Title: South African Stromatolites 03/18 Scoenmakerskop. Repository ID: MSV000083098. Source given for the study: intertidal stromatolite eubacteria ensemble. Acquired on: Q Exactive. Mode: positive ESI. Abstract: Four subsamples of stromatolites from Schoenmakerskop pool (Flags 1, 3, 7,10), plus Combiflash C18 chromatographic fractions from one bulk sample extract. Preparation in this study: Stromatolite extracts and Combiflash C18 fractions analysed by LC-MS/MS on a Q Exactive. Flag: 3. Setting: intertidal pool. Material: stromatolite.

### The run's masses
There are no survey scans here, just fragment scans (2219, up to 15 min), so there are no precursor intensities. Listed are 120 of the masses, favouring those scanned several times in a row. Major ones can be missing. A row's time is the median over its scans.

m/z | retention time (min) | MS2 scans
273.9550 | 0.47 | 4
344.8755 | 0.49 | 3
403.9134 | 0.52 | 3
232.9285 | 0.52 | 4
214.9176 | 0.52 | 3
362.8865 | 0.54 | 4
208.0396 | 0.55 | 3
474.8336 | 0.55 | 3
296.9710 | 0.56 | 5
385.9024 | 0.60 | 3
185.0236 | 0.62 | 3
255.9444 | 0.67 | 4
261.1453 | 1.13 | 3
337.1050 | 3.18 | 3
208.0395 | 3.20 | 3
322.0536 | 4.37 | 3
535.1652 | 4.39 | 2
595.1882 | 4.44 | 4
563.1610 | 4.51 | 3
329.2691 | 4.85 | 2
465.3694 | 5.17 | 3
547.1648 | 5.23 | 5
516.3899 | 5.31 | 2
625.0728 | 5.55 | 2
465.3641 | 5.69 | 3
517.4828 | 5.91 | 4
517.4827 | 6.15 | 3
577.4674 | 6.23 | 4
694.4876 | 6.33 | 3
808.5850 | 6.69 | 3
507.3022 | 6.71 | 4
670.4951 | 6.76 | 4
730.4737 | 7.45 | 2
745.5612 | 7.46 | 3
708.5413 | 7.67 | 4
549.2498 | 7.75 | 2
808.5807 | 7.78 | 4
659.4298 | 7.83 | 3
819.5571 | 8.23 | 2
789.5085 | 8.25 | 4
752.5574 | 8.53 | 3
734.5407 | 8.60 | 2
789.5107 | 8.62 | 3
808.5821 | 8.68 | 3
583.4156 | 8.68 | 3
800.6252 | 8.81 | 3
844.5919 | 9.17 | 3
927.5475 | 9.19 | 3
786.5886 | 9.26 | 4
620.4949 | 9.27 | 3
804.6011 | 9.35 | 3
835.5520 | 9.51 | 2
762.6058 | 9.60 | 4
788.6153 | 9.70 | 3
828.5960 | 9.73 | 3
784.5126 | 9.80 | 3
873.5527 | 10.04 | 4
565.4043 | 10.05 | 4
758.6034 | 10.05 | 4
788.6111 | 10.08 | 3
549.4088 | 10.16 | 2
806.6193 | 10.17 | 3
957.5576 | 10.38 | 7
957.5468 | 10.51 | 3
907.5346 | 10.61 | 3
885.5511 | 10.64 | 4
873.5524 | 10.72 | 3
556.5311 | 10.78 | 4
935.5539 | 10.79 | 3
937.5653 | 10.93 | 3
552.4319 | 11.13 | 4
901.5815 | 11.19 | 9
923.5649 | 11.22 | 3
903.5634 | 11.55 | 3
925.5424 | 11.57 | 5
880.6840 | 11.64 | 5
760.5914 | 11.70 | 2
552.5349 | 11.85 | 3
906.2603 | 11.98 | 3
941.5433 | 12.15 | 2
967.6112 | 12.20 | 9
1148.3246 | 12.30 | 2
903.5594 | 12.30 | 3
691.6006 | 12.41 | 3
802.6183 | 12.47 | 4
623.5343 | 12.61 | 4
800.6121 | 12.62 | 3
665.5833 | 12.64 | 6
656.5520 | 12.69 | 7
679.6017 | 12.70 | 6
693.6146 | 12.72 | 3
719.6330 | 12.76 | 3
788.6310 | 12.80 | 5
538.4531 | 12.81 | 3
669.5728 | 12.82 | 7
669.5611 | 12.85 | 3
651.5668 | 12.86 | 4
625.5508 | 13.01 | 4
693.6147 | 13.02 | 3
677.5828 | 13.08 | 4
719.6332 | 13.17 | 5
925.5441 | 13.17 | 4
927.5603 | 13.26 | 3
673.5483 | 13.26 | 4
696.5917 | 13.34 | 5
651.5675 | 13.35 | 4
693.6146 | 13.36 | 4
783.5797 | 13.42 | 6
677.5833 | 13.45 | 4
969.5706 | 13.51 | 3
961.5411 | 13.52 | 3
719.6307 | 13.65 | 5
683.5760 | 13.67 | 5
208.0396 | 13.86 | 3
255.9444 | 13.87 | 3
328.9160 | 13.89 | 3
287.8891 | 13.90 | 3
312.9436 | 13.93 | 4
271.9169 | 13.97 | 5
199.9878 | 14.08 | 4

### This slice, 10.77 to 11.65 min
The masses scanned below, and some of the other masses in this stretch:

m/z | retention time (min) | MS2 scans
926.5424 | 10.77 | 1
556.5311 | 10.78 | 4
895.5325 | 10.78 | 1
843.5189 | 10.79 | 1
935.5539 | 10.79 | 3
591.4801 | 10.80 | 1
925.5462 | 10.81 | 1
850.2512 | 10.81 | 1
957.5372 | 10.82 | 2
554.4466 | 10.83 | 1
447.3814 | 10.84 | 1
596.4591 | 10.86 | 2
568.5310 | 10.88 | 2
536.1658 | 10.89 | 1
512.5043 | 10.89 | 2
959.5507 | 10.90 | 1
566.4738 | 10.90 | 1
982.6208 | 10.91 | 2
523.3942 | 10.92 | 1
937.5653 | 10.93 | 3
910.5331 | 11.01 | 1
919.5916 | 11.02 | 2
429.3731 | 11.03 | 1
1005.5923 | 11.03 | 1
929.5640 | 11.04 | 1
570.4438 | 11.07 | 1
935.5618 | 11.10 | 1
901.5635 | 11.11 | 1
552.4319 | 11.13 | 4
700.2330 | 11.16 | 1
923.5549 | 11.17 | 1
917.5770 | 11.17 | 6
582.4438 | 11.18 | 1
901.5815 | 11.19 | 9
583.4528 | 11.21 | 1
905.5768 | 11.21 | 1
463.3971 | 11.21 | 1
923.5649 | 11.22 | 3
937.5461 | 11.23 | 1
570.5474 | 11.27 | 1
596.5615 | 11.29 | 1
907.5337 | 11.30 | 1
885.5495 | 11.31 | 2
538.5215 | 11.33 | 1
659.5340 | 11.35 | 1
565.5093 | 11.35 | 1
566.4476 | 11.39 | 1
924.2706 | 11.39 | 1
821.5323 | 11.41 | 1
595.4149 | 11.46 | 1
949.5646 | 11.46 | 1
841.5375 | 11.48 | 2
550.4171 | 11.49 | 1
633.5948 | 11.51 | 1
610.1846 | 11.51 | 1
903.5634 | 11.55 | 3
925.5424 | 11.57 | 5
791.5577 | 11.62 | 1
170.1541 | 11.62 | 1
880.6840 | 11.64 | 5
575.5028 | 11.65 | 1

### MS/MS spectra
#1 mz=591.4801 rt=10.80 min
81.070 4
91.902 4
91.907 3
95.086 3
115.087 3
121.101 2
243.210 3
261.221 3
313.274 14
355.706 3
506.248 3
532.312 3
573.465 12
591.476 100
Candidate ion formulas, none certain: C40H63O3+, score 0.21. By mass alone: 121.101 C9H13+, 115.087 C5H11N2O+, 95.086 C7H11+, 81.070 C6H9+.

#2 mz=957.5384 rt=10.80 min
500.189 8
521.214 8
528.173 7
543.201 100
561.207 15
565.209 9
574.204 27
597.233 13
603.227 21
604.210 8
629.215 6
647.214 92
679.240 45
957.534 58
Ion formula probably C55H74N4NaO9+. This ion alone may not settle the call.
Assigned peaks:
- m/z 528.173 C27H27N3NaO7+
- m/z 561.207 C30H34NaO9+
- m/z 574.204 C30H33NNaO9+
- m/z 603.227 C35H31N4O6+
- m/z 604.210 C35H30N3O7+
- m/z 629.215 C37H34NaO8+
- m/z 647.214 C34H32N4NaO8+
- m/z 957.534 C55H74N4NaO9+ (precursor)

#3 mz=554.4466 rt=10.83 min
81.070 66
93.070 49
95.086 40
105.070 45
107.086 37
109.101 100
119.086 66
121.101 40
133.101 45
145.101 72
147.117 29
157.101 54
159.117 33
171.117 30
By mass alone: 171.117 C13H15+, 159.117 C12H15+, 157.101 C12H13+, 147.117 C11H15+, 145.101 C11H13+, 133.101 C10H13+, 121.101 C9H13+, 119.086 C9H11+, 109.101 C8H13+, 107.086 C8H11+, 105.070 C8H9+, 95.086 C7H11+, 93.070 C7H9+, 81.070 C6H9+.

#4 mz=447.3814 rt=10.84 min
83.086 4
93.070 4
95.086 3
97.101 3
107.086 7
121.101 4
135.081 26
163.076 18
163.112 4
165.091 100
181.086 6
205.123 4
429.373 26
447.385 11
Ion formula probably C29H51O3+. This scan alone may not settle the call.
Structure candidates for C29H50O3 [M+H]+, most likely first:
- Tocopherylquinone, CC1=C(C)C(=O)C(CCC(C)(O)CCCC(C)CCCC(C)CCCC(C)C)=C(C)C1=O, p=0.27
- CC1=C(C)C(=O)C2(CCC(C)CCCC(C)CCCC(C)CCCC(C)C)OC2(C)C1=O, p=0.03
- CC1=C(C)C2=C(CCC(C)(CCCC(C)CCCC(C)CCCC(C)C)O2)C(C)(O)C1=O, p=0.03
- Cc1c(O)c(C)c2c(c1CO)OC(C)(CCCC(C)CCCC(C)CCCC(C)C)CC2, p=0.03
- not listed, p=0.64
Assigned peaks:
- m/z 93.070 C7H9+
- m/z 107.086 C8H11+
- m/z 121.101 C9H13+
- m/z 135.081 C9H11O+
- m/z 163.076 C10H11O2+
- m/z 165.091 C10H13O2+
- m/z 181.086 C10H13O3+
- m/z 429.373 C29H49O2+
- m/z 447.385 C29H51O3+ (precursor)

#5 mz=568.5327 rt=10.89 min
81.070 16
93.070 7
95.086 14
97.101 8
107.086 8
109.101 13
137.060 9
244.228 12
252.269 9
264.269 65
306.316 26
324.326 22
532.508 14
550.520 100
[M+H]+ of Cer 35:1;O3, C35H69NO4.
Assigned peaks:
- m/z 81.070 C6H9+
- m/z 93.070 C7H9+
- m/z 95.086 C7H11+
- m/z 97.101 C7H13+
- m/z 107.086 C8H11+
- m/z 109.101 C8H13+
- m/z 137.060 C8H9O2+
- m/z 244.228 C14H30NO2+
- m/z 252.269 C17H34N+
- m/z 264.269 C18H34N+
- m/z 306.316 C21H40N+
- m/z 324.326 C21H42NO+
- m/z 532.508 C35H66NO2+
- m/z 550.520 C35H68NO3+

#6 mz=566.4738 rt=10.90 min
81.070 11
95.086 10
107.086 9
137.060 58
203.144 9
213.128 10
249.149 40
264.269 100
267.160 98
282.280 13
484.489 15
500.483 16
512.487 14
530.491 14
By mass alone: 107.086 C8H11+, 95.086 C7H11+, 81.070 C6H9+.

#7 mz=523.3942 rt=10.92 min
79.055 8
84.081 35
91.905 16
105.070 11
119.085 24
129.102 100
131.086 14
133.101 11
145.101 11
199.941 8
By mass alone: 145.101 C11H13+, 133.101 C10H13+, 131.086 C10H11+, 119.085 C9H11+, 105.070 C8H9+, 84.081 C5H10N+, 79.055 C6H7+. Possible markers: 84.081 (lysine or pipecolate immonium).

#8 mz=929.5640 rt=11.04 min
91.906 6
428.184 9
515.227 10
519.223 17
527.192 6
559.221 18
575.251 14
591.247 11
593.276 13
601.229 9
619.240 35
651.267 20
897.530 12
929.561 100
Ion formula probably C51H78N4NaO10+. This ion alone may not settle the call.
Assigned peaks:
- m/z 559.221 C30H34NNaO8+•
- m/z 575.251 C31H35N4O7+
- m/z 591.247 C31H35N4O8+
- m/z 601.229 C30H34N4NaO8+
- m/z 619.240 C30H36N4NaO9+
- m/z 929.561 C51H78N4NaO10+ (precursor)

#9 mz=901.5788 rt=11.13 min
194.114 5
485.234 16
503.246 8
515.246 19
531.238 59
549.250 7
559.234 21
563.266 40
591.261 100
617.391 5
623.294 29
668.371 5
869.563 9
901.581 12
Ion C56H77N4O6+, likely [M+H]+ of C56H76N4O6; structure open. Likely class: Tetrapyrroles and derivatives.
Assigned peaks:
- m/z 194.114 C6H16N3O4+
- m/z 531.238 C33H31N4O3+
- m/z 549.250 C33H33N4O4+
- m/z 559.234 C34H31N4O4+
- m/z 563.266 C34H35N4O4+
- m/z 591.261 C35H35N4O5+
- m/z 869.563 C55H73N4O5+
- m/z 901.581 C56H77N4O6+ (precursor)

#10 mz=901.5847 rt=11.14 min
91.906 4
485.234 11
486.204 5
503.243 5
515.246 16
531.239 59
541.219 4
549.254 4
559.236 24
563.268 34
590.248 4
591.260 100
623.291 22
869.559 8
Ion C56H77N4O6+, likely [M+H]+ of C56H76N4O6; structure open. Likely class: Tetrapyrroles and derivatives.
Assigned peaks:
- m/z 531.239 C33H31N4O3+
- m/z 559.236 C34H31N4O4+
- m/z 563.268 C34H35N4O4+
- m/z 591.260 C35H35N4O5+
- m/z 869.559 C55H73N4O5+

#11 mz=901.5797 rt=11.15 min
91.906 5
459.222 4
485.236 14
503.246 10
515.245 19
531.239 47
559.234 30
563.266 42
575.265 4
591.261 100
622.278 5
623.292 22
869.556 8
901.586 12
Ion C56H77N4O6+, likely [M+H]+ of C56H76N4O6; structure open.
Assigned peaks:
- m/z 531.239 C33H31N4O3+
- m/z 559.234 C34H31N4O4+
- m/z 563.266 C34H35N4O4+
- m/z 591.261 C35H35N4O5+
- m/z 869.556 C55H73N4O5+
- m/z 901.586 C56H77N4O6+ (precursor)

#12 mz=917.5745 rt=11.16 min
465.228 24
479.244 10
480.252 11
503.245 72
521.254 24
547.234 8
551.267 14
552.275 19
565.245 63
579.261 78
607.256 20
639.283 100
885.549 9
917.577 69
Ion formula probably C56H77N4O7+.
Structure candidates for C56H76N4O7 [M+H]+, most likely first:
- C=Cc1c(C)c2cc3nc(c4c5nc(cc6[nH]c(cc1[nH]2)c(C)c6CC)C(C)=C5C(=O)OC4(OC)C(=O)OC)C(CCC(=O)OCC=C(C)CCCC(C)CCCC(C)CCCC(C)C)C3C, p=0.27
- C=Cc1c2[nH]c(c1C)C=C1N=C(C(=C(O)C(=O)OC)C3=NC(=CC4=NC(=C2)C(C)=C4CC)C(C)=C3C(=O)OC)C(CCC(=O)OCC=C(C)CCCC(C)CCCC(C)CCCC(C)C)C1C, p=0.04
- not listed, p=0.69
Assigned peaks:
- m/z 547.234 C33H31N4O4+
- m/z 551.267 C33H35N4O4+
- m/z 552.275 C35H38NO5+
- m/z 565.245 C33H33N4O5+
- m/z 579.261 C34H35N4O5+
- m/z 607.256 C35H35N4O6+
- m/z 639.283 C36H39N4O7+
- m/z 885.549 C55H73N4O6+
- m/z 917.577 C56H77N4O7+ (precursor)

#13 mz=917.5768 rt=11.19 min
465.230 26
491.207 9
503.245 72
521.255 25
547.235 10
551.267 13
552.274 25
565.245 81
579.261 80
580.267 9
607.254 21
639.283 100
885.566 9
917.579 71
Ion formula probably C56H77N4O7+.
Structure candidates for C56H76N4O7 [M+H]+, most likely first:
- C=Cc1c(C)c2cc3nc(c4c5nc(cc6[nH]c(cc1[nH]2)c(C)c6CC)C(C)=C5C(=O)OC4(OC)C(=O)OC)C(CCC(=O)OCC=C(C)CCCC(C)CCCC(C)CCCC(C)C)C3C, p=0.27
- C=Cc1c2[nH]c(c1C)C=C1N=C(C(=C(O)C(=O)OC)C3=NC(=CC4=NC(=C2)C(C)=C4CC)C(C)=C3C(=O)OC)C(CCC(=O)OCC=C(C)CCCC(C)CCCC(C)CCCC(C)C)C1C, p=0.04
- not listed, p=0.69
Assigned peaks:
- m/z 547.235 C33H31N4O4+
- m/z 551.267 C33H35N4O4+
- m/z 565.245 C33H33N4O5+
- m/z 579.261 C34H35N4O5+
- m/z 607.254 C35H35N4O6+
- m/z 639.283 C36H39N4O7+
- m/z 917.579 C56H77N4O7+ (precursor)

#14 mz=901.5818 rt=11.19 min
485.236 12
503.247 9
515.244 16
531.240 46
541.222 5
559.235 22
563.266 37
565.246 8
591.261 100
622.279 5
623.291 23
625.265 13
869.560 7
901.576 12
Ion C56H77N4O6+, likely [M+H]+ of C56H76N4O6; structure open. Likely class: Tetrapyrroles and derivatives.
Assigned peaks:
- m/z 503.247 C32H31N4O2+
- m/z 531.240 C33H31N4O3+
- m/z 559.235 C34H31N4O4+
- m/z 563.266 C34H35N4O4+
- m/z 565.246 C33H33N4O5+
- m/z 591.261 C35H35N4O5+
- m/z 869.560 C55H73N4O5+
- m/z 901.576 C56H77N4O6+ (precursor)

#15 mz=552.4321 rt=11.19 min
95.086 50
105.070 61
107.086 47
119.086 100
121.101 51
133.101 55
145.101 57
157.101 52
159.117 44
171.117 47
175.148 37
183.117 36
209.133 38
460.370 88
Candidate ion formulas, none certain: C38H54N3+, score 0.09. By mass alone: 171.117 C13H15+, 159.117 C12H15+, 157.101 C12H13+, 145.101 C11H13+, 133.101 C10H13+, 121.101 C9H13+, 119.086 C9H11+, 107.086 C8H11+, 105.070 C8H9+, 95.086 C7H11+.

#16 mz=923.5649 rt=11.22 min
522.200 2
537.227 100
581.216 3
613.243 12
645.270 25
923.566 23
Appears at about the same time as scan 9, and together they fit one molecule, C56H76N4O6, as [M+H]+ there and [M+Na]+ here. That would make the ion C56H76N4NaO6+.
Assigned peaks:
- m/z 613.243 C35H34N4NaO5+
- m/z 923.566 C56H76N4NaO6+ (precursor)

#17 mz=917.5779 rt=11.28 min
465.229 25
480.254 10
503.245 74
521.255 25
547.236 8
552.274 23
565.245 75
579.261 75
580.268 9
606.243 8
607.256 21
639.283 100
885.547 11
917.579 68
Ion formula probably C56H77N4O7+.
Structure candidates for C56H76N4O7 [M+H]+, most likely first:
- C=Cc1c(C)c2cc3nc(c4c5nc(cc6[nH]c(cc1[nH]2)c(C)c6CC)C(C)=C5C(=O)OC4(OC)C(=O)OC)C(CCC(=O)OCC=C(C)CCCC(C)CCCC(C)CCCC(C)C)C3C, p=0.27
- C=Cc1c2[nH]c(c1C)C=C1N=C(C(=C(O)C(=O)OC)C3=NC(=CC4=NC(=C2)C(C)=C4CC)C(C)=C3C(=O)OC)C(CCC(=O)OCC=C(C)CCCC(C)CCCC(C)CCCC(C)C)C1C, p=0.04
- not listed, p=0.69
Assigned peaks:
- m/z 480.254 C32H34NO3+
- m/z 547.236 C33H31N4O4+
- m/z 565.245 C33H33N4O5+
- m/z 579.261 C34H35N4O5+
- m/z 580.268 C36H38NO6+
- m/z 607.256 C35H35N4O6+
- m/z 639.283 C36H39N4O7+
- m/z 917.579 C56H77N4O7+ (precursor)

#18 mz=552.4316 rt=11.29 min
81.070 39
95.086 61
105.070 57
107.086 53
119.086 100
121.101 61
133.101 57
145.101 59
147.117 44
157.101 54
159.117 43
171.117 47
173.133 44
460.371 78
Candidate ion formulas, none certain: C38H54N3+, score 0.09. By mass alone: 173.133 C13H17+, 171.117 C13H15+, 159.117 C12H15+, 157.101 C12H13+, 147.117 C11H15+, 145.101 C11H13+, 133.101 C10H13+, 121.101 C9H13+, 119.086 C9H11+, 107.086 C8H11+, 105.070 C8H9+, 95.086 C7H11+, 81.070 C6H9+.

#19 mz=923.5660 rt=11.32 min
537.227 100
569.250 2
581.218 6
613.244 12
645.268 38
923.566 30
Appears at about the same time as scan 9, and together they fit one molecule, C56H76N4O6, as [M+H]+ there and [M+Na]+ here. That would make the ion C56H76N4NaO6+.
Assigned peaks:
- m/z 581.218 C34H30N4NaO4+
- m/z 613.244 C35H34N4NaO5+
- m/z 923.566 C56H76N4NaO6+ (precursor)

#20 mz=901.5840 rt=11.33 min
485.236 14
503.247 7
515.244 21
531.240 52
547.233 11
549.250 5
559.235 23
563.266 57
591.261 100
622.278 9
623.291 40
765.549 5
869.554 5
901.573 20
Ion C56H77N4O6+, likely [M+H]+ of C56H76N4O6; structure open. Likely class: Tetrapyrroles and derivatives.
Assigned peaks:
- m/z 503.247 C32H31N4O2+
- m/z 531.240 C33H31N4O3+
- m/z 547.233 C33H31N4O4+
- m/z 549.250 C33H33N4O4+
- m/z 559.235 C34H31N4O4+
- m/z 563.266 C34H35N4O4+
- m/z 591.261 C35H35N4O5+
- m/z 869.554 C55H73N4O5+

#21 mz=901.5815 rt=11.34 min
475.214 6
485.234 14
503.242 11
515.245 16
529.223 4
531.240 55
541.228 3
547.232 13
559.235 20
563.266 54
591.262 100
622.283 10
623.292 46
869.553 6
Ion C56H77N4O6+, likely [M+H]+ of C56H76N4O6; structure open. Likely class: Tetrapyrroles and derivatives.
Assigned peaks:
- m/z 531.240 C33H31N4O3+
- m/z 559.235 C34H31N4O4+
- m/z 563.266 C34H35N4O4+
- m/z 591.262 C35H35N4O5+

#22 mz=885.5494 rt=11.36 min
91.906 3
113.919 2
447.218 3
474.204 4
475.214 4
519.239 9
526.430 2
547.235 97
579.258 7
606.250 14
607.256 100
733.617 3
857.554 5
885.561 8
Ion C55H73N4O6+, likely [M+H]+ of C55H72N4O6; structure open. Likely class: Tetrapyrroles and derivatives.
Structure candidates for C55H72N4O6 [M+H]+, most likely first:
- Pheophytin-b, C=Cc1c(C)c2cc3nc(c4c5[nH]c(cc6nc(cc1[nH]2)C(C=O)=C6CC)c(C)c5C(=O)C4C(=O)OC)C(CCC(=O)OCC=C(C)CCCC(C)CCCC(C)CCCC(C)C)C3C, p=0.57
- not listed, p=0.43
Assigned peaks:
- m/z 519.239 C32H31N4O3+
- m/z 547.235 C33H31N4O4+
- m/z 579.258 C34H35N4O5+
- m/z 606.250 C35H34N4O6+•
- m/z 607.256 C35H35N4O6+
- m/z 857.554 C54H73N4O5+
- m/z 885.561 C55H73N4O6+ (precursor)

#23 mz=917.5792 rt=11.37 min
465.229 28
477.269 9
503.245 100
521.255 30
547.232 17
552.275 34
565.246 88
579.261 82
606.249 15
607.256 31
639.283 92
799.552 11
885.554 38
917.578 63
Ion formula probably C56H77N4O7+.
Structure candidates for C56H76N4O7 [M+H]+, most likely first:
- C=Cc1c(C)c2cc3nc(c4c5nc(cc6[nH]c(cc1[nH]2)c(C)c6CC)C(C)=C5C(=O)OC4(OC)C(=O)OC)C(CCC(=O)OCC=C(C)CCCC(C)CCCC(C)CCCC(C)C)C3C, p=0.27
- C=Cc1c2[nH]c(c1C)C=C1N=C(C(=C(O)C(=O)OC)C3=NC(=CC4=NC(=C2)C(C)=C4CC)C(C)=C3C(=O)OC)C(CCC(=O)OCC=C(C)CCCC(C)CCCC(C)CCCC(C)C)C1C, p=0.04
- not listed, p=0.69
Assigned peaks:
- m/z 552.275 C35H38NO5+
- m/z 565.246 C33H33N4O5+
- m/z 579.261 C34H35N4O5+
- m/z 606.249 C37H36NO7+
- m/z 607.256 C35H35N4O6+
- m/z 639.283 C36H39N4O7+
- m/z 885.554 C55H73N4O6+
- m/z 917.578 C56H77N4O7+ (precursor)

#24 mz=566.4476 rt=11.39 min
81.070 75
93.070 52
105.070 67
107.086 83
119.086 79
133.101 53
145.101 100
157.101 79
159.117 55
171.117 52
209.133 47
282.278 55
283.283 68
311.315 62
By mass alone: 171.117 C13H15+, 159.117 C12H15+, 157.101 C12H13+, 145.101 C11H13+, 133.101 C10H13+, 119.086 C9H11+, 107.086 C8H11+, 105.070 C8H9+, 93.070 C7H9+, 81.070 C6H9+.

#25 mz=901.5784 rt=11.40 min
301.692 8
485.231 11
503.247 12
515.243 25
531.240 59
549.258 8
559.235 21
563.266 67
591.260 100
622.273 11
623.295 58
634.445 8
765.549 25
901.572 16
Ion C56H77N4O6+, likely [M+H]+ of C56H76N4O6; structure open.
Assigned peaks:
- m/z 503.247 C32H31N4O2+
- m/z 531.240 C33H31N4O3+
- m/z 559.235 C34H31N4O4+
- m/z 563.266 C34H35N4O4+
- m/z 591.260 C35H35N4O5+

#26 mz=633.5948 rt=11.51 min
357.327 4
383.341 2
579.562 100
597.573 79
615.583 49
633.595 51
Ion formula probably C40H77N2O3+.
Assigned peaks:
- m/z 579.562 C40H71N2+
- m/z 597.573 C40H73N2O+
- m/z 615.583 C40H75N2O2+
- m/z 633.595 C40H77N2O3+ (precursor)

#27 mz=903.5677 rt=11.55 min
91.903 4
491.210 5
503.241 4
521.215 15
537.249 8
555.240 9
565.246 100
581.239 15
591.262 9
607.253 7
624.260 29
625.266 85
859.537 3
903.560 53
Ion C55H75N4O7+, likely [M+H]+ of C55H74N4O7; structure open. Likely class: Tetrapyrroles and derivatives. This scan alone may not settle the call.
Assigned peaks:
- m/z 503.241 C31H35O6+
- m/z 521.215 C28H31N3O7+•
- m/z 537.249 C32H33N4O4+
- m/z 555.240 C34H35O7+
- m/z 565.246 C33H33N4O5+
- m/z 581.239 C33H33N4O6+
- m/z 591.262 C35H35N4O5+
- m/z 607.253 C35H35N4O6+
- m/z 624.260 C35H36N4O7+•
- m/z 625.266 C35H37N4O7+
- m/z 903.560 C55H75N4O7+ (precursor)

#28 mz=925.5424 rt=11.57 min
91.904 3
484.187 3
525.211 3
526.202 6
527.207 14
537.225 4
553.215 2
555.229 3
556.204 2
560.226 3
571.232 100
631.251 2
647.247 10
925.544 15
Comes out with scan 27, and the two masses fit one molecule, C55H74N4O7, as [M+H]+ there and [M+Na]+ here. So this ion is probably C55H74N4NaO7+.
Assigned peaks:
- m/z 647.247 C35H36N4NaO7+
- m/z 925.544 C55H74N4NaO7+ (precursor)

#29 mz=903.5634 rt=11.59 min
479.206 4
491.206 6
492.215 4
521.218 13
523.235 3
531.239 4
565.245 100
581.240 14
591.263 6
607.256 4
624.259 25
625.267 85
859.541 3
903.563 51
Ion C55H75N4O7+, likely [M+H]+ of C55H74N4O7; structure open. Likely class: Tetrapyrroles and derivatives. This scan alone may not settle the call.
Assigned peaks:
- m/z 521.218 C31H29N4O4+
- m/z 565.245 C33H33N4O5+
- m/z 581.240 C33H33N4O6+
- m/z 591.263 C35H35N4O5+
- m/z 607.256 C35H35N4O6+
- m/z 624.259 C35H36N4O7+•
- m/z 625.267 C35H37N4O7+
- m/z 903.563 C55H75N4O7+ (precursor)

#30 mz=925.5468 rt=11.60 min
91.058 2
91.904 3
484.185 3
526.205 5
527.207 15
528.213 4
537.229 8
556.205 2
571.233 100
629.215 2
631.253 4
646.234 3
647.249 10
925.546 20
Elutes with scan 27, and the two masses fit one molecule, C55H74N4O7, as [M+H]+ there and [M+Na]+ here. That would make the ion C55H74N4NaO7+.

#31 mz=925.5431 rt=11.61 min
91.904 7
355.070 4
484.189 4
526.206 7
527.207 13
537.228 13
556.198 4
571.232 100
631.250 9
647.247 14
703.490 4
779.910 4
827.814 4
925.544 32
Elutes with scan 27, and together they fit one molecule, C55H74N4O7, as [M+H]+ there and [M+Na]+ here. The ion is then C55H74N4NaO7+.

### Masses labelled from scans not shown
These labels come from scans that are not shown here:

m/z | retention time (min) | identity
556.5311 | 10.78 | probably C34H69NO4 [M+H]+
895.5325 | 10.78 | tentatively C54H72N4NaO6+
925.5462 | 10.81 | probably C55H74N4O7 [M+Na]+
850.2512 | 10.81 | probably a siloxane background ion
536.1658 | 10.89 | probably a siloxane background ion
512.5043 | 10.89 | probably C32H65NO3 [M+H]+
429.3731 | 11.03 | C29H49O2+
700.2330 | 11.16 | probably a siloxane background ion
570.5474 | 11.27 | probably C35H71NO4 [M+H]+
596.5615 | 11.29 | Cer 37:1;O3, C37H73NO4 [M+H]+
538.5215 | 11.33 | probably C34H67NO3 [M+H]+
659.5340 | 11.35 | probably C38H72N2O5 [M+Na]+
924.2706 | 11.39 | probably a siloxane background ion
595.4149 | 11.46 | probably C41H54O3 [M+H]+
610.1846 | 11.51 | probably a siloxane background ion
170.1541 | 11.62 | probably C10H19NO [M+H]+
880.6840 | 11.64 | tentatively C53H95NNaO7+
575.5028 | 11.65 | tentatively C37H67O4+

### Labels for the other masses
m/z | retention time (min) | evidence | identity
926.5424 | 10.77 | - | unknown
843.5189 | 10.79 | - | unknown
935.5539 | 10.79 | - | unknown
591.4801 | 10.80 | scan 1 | unknown
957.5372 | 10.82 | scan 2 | tentatively C55H74N4NaO9+
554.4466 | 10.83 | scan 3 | unknown
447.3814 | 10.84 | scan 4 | tentatively C29H51O3+
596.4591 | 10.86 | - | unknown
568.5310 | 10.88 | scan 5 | Cer 35:1;O3, C35H69NO4 [M+H]+
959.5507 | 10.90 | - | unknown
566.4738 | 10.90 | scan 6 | unknown
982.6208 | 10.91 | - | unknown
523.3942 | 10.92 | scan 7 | unknown
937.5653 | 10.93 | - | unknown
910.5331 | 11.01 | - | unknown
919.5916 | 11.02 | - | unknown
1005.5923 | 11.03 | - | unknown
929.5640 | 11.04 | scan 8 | tentatively C51H78N4NaO10+
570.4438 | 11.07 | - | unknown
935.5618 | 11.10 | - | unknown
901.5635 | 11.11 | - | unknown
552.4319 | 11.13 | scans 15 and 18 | unknown
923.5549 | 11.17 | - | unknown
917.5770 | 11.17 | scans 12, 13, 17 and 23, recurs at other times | tentatively C56H77N4O7+ (perhaps background, or a peak's tail)
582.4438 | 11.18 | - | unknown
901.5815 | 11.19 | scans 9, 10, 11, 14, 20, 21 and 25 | probably C56H76N4O6 [M+H]+
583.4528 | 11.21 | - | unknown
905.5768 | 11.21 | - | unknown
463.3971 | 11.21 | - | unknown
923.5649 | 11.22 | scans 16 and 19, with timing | probably [M+Na]+ of the molecule that gives 901.5815 (C56H76N4O6)
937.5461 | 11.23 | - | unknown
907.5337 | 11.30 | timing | probably [M+Na]+ of the molecule that gives 885.5495 (C55H72N4O6)
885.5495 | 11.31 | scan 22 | probably C55H72N4O6 [M+H]+
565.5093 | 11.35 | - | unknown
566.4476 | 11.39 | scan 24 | unknown
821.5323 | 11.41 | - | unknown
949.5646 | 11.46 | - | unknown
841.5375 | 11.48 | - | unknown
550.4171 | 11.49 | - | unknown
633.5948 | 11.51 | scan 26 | tentatively C40H77N2O3+
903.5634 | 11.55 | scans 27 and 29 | probably C55H74N4O7 [M+H]+
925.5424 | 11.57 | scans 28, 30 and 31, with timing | probably [M+Na]+ of the molecule that gives 903.5634 (C55H74N4O7)
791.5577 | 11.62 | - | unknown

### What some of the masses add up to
- At 11.19 min, 2 masses probably come from one molecule, C56H76N4O6: 901.5815 [M+H]+ and 923.5649 [M+Na]+.
- At 11.31 min, 2 masses probably come from one molecule, C55H72N4O6: 885.5495 [M+H]+ and 907.5337 [M+Na]+.
- At 11.55 min, 2 masses probably come from one molecule, C55H74N4O7: 903.5634 [M+H]+ and 925.5424 [M+Na]+.